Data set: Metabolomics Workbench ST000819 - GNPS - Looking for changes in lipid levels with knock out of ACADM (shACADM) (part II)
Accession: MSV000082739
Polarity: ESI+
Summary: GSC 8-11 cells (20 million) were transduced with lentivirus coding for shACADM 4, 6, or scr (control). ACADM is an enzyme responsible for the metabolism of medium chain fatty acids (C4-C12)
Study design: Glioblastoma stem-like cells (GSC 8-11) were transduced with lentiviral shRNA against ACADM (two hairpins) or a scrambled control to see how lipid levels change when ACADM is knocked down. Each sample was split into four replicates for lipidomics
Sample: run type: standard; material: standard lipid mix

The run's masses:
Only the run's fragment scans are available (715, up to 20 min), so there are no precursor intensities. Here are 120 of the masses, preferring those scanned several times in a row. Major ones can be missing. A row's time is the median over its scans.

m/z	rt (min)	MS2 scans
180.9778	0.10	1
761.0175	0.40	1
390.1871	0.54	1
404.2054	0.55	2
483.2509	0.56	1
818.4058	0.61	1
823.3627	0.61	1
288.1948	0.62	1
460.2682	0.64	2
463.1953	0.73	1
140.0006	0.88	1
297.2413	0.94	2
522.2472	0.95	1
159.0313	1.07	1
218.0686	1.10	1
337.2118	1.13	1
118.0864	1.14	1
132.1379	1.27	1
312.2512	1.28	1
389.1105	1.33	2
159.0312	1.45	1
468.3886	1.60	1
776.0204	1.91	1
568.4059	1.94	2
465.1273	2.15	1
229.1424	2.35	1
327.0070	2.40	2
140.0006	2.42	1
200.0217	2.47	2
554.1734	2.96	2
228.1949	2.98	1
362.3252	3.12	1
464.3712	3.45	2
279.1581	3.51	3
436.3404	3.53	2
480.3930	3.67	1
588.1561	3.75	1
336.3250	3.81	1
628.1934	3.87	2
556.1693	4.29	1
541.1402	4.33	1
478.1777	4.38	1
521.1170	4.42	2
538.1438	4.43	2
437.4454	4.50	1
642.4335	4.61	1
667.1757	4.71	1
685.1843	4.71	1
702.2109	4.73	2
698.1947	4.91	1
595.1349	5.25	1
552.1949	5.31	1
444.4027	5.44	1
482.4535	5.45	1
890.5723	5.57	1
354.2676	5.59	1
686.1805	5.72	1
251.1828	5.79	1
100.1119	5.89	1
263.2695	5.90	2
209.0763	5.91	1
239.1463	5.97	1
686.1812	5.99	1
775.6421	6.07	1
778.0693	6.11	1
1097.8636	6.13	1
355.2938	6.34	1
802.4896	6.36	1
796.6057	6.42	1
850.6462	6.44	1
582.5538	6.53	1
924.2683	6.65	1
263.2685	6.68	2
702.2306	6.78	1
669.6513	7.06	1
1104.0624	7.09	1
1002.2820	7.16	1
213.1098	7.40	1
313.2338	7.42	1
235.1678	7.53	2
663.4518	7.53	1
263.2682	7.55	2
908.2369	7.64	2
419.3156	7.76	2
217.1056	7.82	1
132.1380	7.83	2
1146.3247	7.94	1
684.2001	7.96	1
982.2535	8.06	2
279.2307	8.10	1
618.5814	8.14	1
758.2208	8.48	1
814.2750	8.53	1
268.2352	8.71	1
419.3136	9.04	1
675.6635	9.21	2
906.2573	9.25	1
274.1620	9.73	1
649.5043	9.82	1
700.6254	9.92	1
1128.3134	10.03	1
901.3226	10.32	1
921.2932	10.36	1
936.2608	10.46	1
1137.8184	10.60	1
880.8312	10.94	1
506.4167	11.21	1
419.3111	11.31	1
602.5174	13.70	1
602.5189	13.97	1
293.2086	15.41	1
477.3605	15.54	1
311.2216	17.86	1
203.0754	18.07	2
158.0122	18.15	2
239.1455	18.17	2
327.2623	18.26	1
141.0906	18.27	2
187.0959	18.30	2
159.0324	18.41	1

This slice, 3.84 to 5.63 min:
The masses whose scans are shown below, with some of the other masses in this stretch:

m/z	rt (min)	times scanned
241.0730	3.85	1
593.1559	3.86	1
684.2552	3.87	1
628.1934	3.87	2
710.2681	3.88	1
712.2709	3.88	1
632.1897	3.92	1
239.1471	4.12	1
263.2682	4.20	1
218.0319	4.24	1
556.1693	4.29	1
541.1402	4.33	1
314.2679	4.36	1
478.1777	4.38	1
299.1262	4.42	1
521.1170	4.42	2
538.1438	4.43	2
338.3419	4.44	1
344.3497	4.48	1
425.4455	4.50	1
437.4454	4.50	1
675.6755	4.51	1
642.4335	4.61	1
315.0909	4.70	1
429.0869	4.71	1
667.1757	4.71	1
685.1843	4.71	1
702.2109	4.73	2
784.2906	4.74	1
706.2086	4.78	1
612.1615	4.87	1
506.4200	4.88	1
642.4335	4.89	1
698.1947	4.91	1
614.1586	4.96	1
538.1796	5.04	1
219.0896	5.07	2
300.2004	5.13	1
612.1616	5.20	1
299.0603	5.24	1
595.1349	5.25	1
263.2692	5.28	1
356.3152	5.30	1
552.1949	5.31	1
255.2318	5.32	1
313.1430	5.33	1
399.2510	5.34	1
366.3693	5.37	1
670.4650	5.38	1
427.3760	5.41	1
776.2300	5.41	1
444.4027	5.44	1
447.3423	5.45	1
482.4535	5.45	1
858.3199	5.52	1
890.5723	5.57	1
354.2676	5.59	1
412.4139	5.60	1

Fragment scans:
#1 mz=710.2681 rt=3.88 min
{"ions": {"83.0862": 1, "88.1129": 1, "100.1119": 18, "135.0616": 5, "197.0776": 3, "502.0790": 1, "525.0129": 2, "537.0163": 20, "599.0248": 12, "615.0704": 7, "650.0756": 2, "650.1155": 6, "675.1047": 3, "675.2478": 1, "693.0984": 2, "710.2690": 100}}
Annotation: Low-mass fragments fit 100.1119 C6H14N+, 83.0862 C6H11+.

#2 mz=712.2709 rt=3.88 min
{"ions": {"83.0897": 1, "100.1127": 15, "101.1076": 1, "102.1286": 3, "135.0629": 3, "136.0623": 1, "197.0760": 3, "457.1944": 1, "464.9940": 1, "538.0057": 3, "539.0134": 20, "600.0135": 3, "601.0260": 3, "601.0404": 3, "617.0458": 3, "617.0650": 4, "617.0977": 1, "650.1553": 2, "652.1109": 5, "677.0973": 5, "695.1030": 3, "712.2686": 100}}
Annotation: Low-mass fragments fit 102.1286 C6H16N+, 101.1076 C5H13N2+, 100.1127 C6H14N+.

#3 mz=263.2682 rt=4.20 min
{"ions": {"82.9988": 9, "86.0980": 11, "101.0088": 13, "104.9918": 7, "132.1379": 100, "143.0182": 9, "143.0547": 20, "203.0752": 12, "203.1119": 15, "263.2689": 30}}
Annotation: Tentative composition C14H35N2O2+. This ion alone may not settle the call.
Peaks: 132.1379: C7H18NO+ (loss of C7H17NO); 263.2689: C14H35N2O2+ (precursor)

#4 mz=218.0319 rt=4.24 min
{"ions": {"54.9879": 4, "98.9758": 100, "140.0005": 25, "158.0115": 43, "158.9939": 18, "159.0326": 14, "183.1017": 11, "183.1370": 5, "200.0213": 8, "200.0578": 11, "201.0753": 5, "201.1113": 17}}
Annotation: Reads as calcium adduct ion (CaC6H12NO5+).

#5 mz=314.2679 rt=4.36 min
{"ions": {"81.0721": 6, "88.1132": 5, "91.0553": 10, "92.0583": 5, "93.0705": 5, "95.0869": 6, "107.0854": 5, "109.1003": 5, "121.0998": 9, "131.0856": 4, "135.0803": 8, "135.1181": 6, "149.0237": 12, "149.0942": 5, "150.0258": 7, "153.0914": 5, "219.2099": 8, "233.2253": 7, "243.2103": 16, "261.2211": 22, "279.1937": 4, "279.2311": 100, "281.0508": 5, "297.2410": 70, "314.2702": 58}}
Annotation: Composition C18H36NO3+; not identified further.
Peaks: 91.0553: C7H7+; 93.0705: C7H9+; 107.0854: C8H11+; 109.1003: C8H13+; 121.0998: C9H13+; 131.0856: C10H11+; 135.0803: C9H11O+; 153.0914: C9H13O2+; 219.2099: C16H27+; 233.2253: C17H29+; 243.2103: C18H27+; 261.2211: C18H29O+ (loss of 2 H2O + NH3); 279.2311: C18H31O2+ (loss of H2O + NH3); 297.2410: C18H33O3+ (loss of NH3); 314.2702: C18H36NO3+ (precursor)

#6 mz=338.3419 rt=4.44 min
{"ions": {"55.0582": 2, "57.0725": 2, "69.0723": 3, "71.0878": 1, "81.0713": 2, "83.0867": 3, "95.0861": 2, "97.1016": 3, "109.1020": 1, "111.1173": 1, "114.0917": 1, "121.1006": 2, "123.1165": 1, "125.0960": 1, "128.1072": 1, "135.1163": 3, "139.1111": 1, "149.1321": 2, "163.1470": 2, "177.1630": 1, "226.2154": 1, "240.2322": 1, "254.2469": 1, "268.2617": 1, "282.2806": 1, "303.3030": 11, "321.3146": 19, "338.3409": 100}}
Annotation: FA 22:1 amide, C22H43NO, [M+H]+ (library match). The chain is known only by its carbons and double bonds. Class: fatty acid amide.
Peaks: 83.0867: C6H11+; 95.0861: C7H11+; 97.1016: C7H13+; 109.1020: C8H13+; 111.1173: C8H15+; 114.0917: C6H12NO+; 121.1006: C9H13+; 123.1165: C9H15+; 125.0960: C8H13O+; 128.1072: C7H14NO+; 135.1163: C10H15+; 139.1111: C9H15O+ (loss of C13H29N); 149.1321: C11H17+; 163.1470: C12H19+; 177.1630: C13H21+; 226.2154: C14H28NO+ (loss of C8H16); 240.2322: C15H30NO+ (loss of C7H14); 254.2469: C16H32NO+ (loss of C6H12); 303.3030: C22H39+ (loss of H2O + NH3); 321.3146: C22H41O+ (loss of NH3); 338.3409: C22H44NO+ (precursor)

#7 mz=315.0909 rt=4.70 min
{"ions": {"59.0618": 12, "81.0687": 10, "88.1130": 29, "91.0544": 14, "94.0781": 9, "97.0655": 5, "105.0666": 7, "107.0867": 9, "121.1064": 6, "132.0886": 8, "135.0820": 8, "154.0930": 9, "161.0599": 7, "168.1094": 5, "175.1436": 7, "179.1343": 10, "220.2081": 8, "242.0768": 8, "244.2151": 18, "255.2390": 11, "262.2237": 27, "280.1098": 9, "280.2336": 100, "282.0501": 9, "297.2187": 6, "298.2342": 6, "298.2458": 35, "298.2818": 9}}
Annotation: Low-mass fragments fit 97.0655 C6H9O+, 91.0544 C7H7+, 88.1130 C5H14N+.

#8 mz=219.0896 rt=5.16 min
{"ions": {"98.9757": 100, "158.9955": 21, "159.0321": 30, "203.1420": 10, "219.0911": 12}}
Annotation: Reads as metal adduct ion.

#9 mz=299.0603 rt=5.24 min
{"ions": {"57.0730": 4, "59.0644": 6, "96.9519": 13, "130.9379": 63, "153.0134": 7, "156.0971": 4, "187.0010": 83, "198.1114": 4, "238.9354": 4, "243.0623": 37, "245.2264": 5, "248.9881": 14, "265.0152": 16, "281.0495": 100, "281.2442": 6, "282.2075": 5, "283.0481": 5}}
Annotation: Reads as siloxane background ion.

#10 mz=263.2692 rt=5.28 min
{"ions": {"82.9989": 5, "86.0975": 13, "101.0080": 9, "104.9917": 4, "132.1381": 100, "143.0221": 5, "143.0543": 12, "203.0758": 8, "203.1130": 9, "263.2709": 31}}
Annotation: Tentative composition C14H35N2O2+. This ion alone may not settle the call.
Peaks: 86.0975: C5H12N+; 132.1381: C7H18NO+ (loss of C7H17NO); 263.2709: C14H35N2O2+ (precursor)

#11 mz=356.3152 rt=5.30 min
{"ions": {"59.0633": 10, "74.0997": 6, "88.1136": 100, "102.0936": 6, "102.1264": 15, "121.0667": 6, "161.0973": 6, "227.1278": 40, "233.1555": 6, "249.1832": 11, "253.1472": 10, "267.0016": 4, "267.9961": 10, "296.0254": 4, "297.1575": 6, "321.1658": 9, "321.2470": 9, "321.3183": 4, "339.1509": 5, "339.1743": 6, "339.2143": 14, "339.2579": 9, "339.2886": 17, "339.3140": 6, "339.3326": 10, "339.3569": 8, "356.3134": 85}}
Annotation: Neutral losses: NH3 to 339.2886. Low-mass fragments fit 102.1264 C6H16N+.

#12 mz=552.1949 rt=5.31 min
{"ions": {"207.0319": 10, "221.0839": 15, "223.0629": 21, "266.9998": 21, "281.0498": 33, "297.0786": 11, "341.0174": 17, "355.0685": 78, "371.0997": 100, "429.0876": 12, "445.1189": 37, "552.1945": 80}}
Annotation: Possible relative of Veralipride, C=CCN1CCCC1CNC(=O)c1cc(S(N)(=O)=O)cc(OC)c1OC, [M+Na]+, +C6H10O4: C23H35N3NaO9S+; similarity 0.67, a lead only.

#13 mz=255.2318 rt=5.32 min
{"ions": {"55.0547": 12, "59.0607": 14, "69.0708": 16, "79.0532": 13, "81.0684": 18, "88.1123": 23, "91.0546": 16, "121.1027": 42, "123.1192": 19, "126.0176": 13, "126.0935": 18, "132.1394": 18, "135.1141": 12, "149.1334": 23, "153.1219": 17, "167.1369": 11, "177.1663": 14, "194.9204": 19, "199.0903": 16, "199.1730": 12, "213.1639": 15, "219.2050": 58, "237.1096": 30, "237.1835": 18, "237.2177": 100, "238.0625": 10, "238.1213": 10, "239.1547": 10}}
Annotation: Low-mass fragments fit 69.0708 C5H9+, 55.0547 C4H7+.

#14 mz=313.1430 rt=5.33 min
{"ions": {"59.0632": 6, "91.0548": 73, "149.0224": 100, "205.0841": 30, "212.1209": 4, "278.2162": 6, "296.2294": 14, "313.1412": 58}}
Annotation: [M+H]+ of C19H20O4; probably Benzyl butyl phthalate, CCCCOC(=O)c1ccccc1C(=O)OCc1ccccc1 or a near isomer. Likely class: Benzene and substituted derivatives.
Peaks: 91.0548: C7H7+; 149.0224: C8H5O3+ (loss of C11H16O); 205.0841: C12H13O3+ (loss of C7H8O); 313.1412: C19H21O4+ (precursor)
Candidates for C19H20O4 [M+H]+, with the chance of each: Benzyl butyl phthalate, CCCCOC(=O)c1ccccc1C(=O)OCc1ccccc1 0.44; not listed 0.56

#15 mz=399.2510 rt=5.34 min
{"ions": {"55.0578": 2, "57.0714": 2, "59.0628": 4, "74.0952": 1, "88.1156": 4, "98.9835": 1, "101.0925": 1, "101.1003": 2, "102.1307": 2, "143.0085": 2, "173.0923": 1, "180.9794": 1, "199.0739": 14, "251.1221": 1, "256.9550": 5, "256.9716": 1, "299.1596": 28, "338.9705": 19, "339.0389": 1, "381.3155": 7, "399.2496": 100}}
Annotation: [M+H]+ of C18H39O7P: Tri(butoxyethyl)phosphate, CCCCOCCOP(=O)(OCCOCCCC)OCCOCCCC, or an isomer much like it.

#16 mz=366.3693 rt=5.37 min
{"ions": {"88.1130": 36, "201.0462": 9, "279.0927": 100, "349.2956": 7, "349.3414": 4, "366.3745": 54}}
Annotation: Tentative composition C24H48NO+.

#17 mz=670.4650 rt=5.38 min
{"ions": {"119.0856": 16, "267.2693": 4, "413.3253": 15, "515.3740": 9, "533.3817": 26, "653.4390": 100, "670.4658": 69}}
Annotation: Likely formula C40H60O7 ([M+NH4]+, ion C40H64NO7+).
Peaks: 119.0856: C9H11+; 267.2693: C18H35O+; 413.3253: C24H45O5+; 515.3740: C32H51O5+ (loss of C8H13NO2); 533.3817: C32H53O6+ (loss of C8H11NO); 653.4390: C40H61O7+ (loss of NH3); 670.4658: C40H64NO7+ (precursor)

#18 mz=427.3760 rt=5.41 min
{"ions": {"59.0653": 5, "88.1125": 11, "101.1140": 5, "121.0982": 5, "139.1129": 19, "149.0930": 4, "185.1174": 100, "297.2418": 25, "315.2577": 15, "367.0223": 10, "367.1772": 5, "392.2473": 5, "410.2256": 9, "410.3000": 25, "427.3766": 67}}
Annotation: Likely formula C26H50O4 ([M+H]+, ion C26H51O4+). Likely class: Fatty Acyls.
Peaks: 185.1174: C10H17O3+; 297.2418: C18H33O3+ (loss of C8H18O); 427.3766: C26H51O4+ (precursor)

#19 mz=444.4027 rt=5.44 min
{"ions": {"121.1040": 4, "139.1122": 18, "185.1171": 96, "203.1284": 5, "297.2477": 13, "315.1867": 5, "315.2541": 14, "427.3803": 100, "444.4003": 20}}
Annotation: Appears at about the same time as scan 18, and the two masses fit one molecule, C26H50O4, as [M+H]+ there and [M+NH4]+ here. That would make the ion C26H54NO4+.
Peaks: 139.1122: C9H15O+; 185.1171: C10H17O3+; 203.1284: C10H19O4+; 315.2541: C18H35O4+ (loss of C8H19N); 427.3803: C26H51O4+ (loss of NH3); 444.4003: C26H54NO4+ (precursor)

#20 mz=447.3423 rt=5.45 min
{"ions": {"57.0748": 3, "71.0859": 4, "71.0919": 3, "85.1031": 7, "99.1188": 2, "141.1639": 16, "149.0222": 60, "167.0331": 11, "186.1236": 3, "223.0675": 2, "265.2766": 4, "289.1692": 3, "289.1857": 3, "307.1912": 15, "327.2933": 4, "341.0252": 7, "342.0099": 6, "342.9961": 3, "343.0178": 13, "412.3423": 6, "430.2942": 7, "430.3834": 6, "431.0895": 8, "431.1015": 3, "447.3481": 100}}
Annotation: Tentative composition C28H47O4+.
Peaks: 71.0859: C5H11+; 141.1639: C10H21+; 149.0222: C8H5O3+; 167.0331: C8H7O4+; 307.1912: C18H27O4+ (loss of C10H20); 447.3481: C28H47O4+ (precursor)

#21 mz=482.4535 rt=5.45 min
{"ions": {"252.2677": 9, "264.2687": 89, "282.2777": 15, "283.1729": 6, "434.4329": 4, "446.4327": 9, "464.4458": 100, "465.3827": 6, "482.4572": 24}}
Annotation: Lipid: Cer 18:1;O2/12:0 (C30H59NO3, [M+H]+).
Peaks: 252.2677: C17H34N+; 264.2687: C18H34N+; 282.2777: C18H36NO+; 434.4329: C29H56NO+ (loss of CH4O2); 446.4327: C30H56NO+ (loss of 2 H2O); 464.4458: C30H58NO2+ (loss of H2O); 482.4572: C30H60NO3+ (precursor)

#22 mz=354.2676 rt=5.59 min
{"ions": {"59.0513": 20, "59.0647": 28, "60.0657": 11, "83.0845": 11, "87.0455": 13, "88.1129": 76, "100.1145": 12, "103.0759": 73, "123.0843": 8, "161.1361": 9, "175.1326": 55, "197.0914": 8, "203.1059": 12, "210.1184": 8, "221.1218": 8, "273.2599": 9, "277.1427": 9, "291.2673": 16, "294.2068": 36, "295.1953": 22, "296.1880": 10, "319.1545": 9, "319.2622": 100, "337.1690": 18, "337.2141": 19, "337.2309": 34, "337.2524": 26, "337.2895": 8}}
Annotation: Neutral losses: C3H9N to 295.1953. Low-mass fragments fit 103.0759 C5H11O2+, 88.1129 C5H14N+, 83.0845 C6H11+.

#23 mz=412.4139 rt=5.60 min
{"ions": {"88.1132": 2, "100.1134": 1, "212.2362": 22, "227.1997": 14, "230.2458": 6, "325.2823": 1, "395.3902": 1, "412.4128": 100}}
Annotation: Likely formula C26H53NO2 ([M+H]+, ion C26H54NO2+). Likely class: Fatty Acyls.
Peaks: 88.1132: C5H14N+; 212.2362: C14H30N+; 227.1997: C14H27O2+ (loss of C12H27N); 230.2458: C14H32NO+ (loss of C12H22O); 395.3902: C26H51O2+ (loss of NH3); 412.4128: C26H54NO2+ (precursor)
Candidates for C26H53NO2 [M+H]+, with the chance of each: CCCCCCCCCCCCNCCOC(=O)CCCCCCCCCCC (in silico) 0.14; not listed 0.86

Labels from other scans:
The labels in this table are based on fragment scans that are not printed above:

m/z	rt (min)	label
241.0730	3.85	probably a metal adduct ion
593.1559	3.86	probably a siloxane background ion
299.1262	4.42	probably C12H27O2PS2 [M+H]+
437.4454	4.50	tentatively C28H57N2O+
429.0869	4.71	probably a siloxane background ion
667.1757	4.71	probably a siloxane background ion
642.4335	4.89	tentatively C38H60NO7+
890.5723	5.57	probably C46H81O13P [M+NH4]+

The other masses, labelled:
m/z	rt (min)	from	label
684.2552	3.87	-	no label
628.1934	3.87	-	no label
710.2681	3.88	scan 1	no label
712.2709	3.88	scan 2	no label
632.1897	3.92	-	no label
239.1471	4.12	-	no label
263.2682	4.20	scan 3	tentatively C14H35N2O2+
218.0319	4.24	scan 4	probably a calcium adduct ion
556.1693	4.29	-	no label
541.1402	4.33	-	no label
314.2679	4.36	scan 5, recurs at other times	C18H36NO3+ (perhaps background, or a peak's tail)
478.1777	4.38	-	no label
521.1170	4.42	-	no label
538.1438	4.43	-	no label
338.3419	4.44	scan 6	putatively FA 22:1 amide, C22H43NO [M+H]+, usually a lab contaminant
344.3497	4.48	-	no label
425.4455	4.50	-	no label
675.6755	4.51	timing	probably [2M+H]+ of the molecule that gives 338.3419 (putatively FA 22:1 amide), usually a lab contaminant
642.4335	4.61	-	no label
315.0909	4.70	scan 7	no label
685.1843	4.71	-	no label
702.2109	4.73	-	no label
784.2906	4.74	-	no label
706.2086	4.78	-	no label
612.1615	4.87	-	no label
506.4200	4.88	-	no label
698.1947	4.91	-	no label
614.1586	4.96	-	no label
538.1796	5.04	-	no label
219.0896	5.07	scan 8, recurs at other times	probably a metal adduct ion (perhaps background, or a peak's tail)
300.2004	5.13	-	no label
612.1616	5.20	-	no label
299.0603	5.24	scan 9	probably a siloxane background ion
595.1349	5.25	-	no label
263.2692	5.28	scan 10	tentatively C14H35N2O2+
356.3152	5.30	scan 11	no label
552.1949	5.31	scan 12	no label
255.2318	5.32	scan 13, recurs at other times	no label (perhaps background, or a peak's tail)
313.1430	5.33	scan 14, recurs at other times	likely Benzyl butyl phthalate or an isomer, C19H20O4 [M+H]+, usually a lab contaminant (perhaps background, or a peak's tail)
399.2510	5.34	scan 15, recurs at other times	likely Tri(butoxyethyl)phosphate or an isomer, C18H39O7P [M+H]+, usually a lab contaminant (perhaps background, or a peak's tail)
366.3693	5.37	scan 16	tentatively C24H48NO+
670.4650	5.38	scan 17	probably C40H60O7 [M+NH4]+
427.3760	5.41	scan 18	probably C26H50O4 [M+H]+
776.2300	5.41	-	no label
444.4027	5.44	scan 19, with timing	probably [M+NH4]+ of the molecule that gives 427.3760 (C26H50O4)
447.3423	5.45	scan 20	tentatively C28H47O4+
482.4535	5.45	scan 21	Cer 18:1;O2/12:0, C30H59NO3 [M+H]+
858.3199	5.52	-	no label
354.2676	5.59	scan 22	no label
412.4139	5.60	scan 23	probably C26H53NO2 [M+H]+

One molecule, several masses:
- At 4.44 min, 2 masses probably come from one molecule, putatively FA 22:1 amide (C22H43NO), usually a lab contaminant: 338.3419 [M+H]+ and 675.6755 [2M+H]+.
- At 5.41 min, 2 masses probably come from one molecule, C26H50O4: 427.3760 [M+H]+ and 444.4027 [M+NH4]+.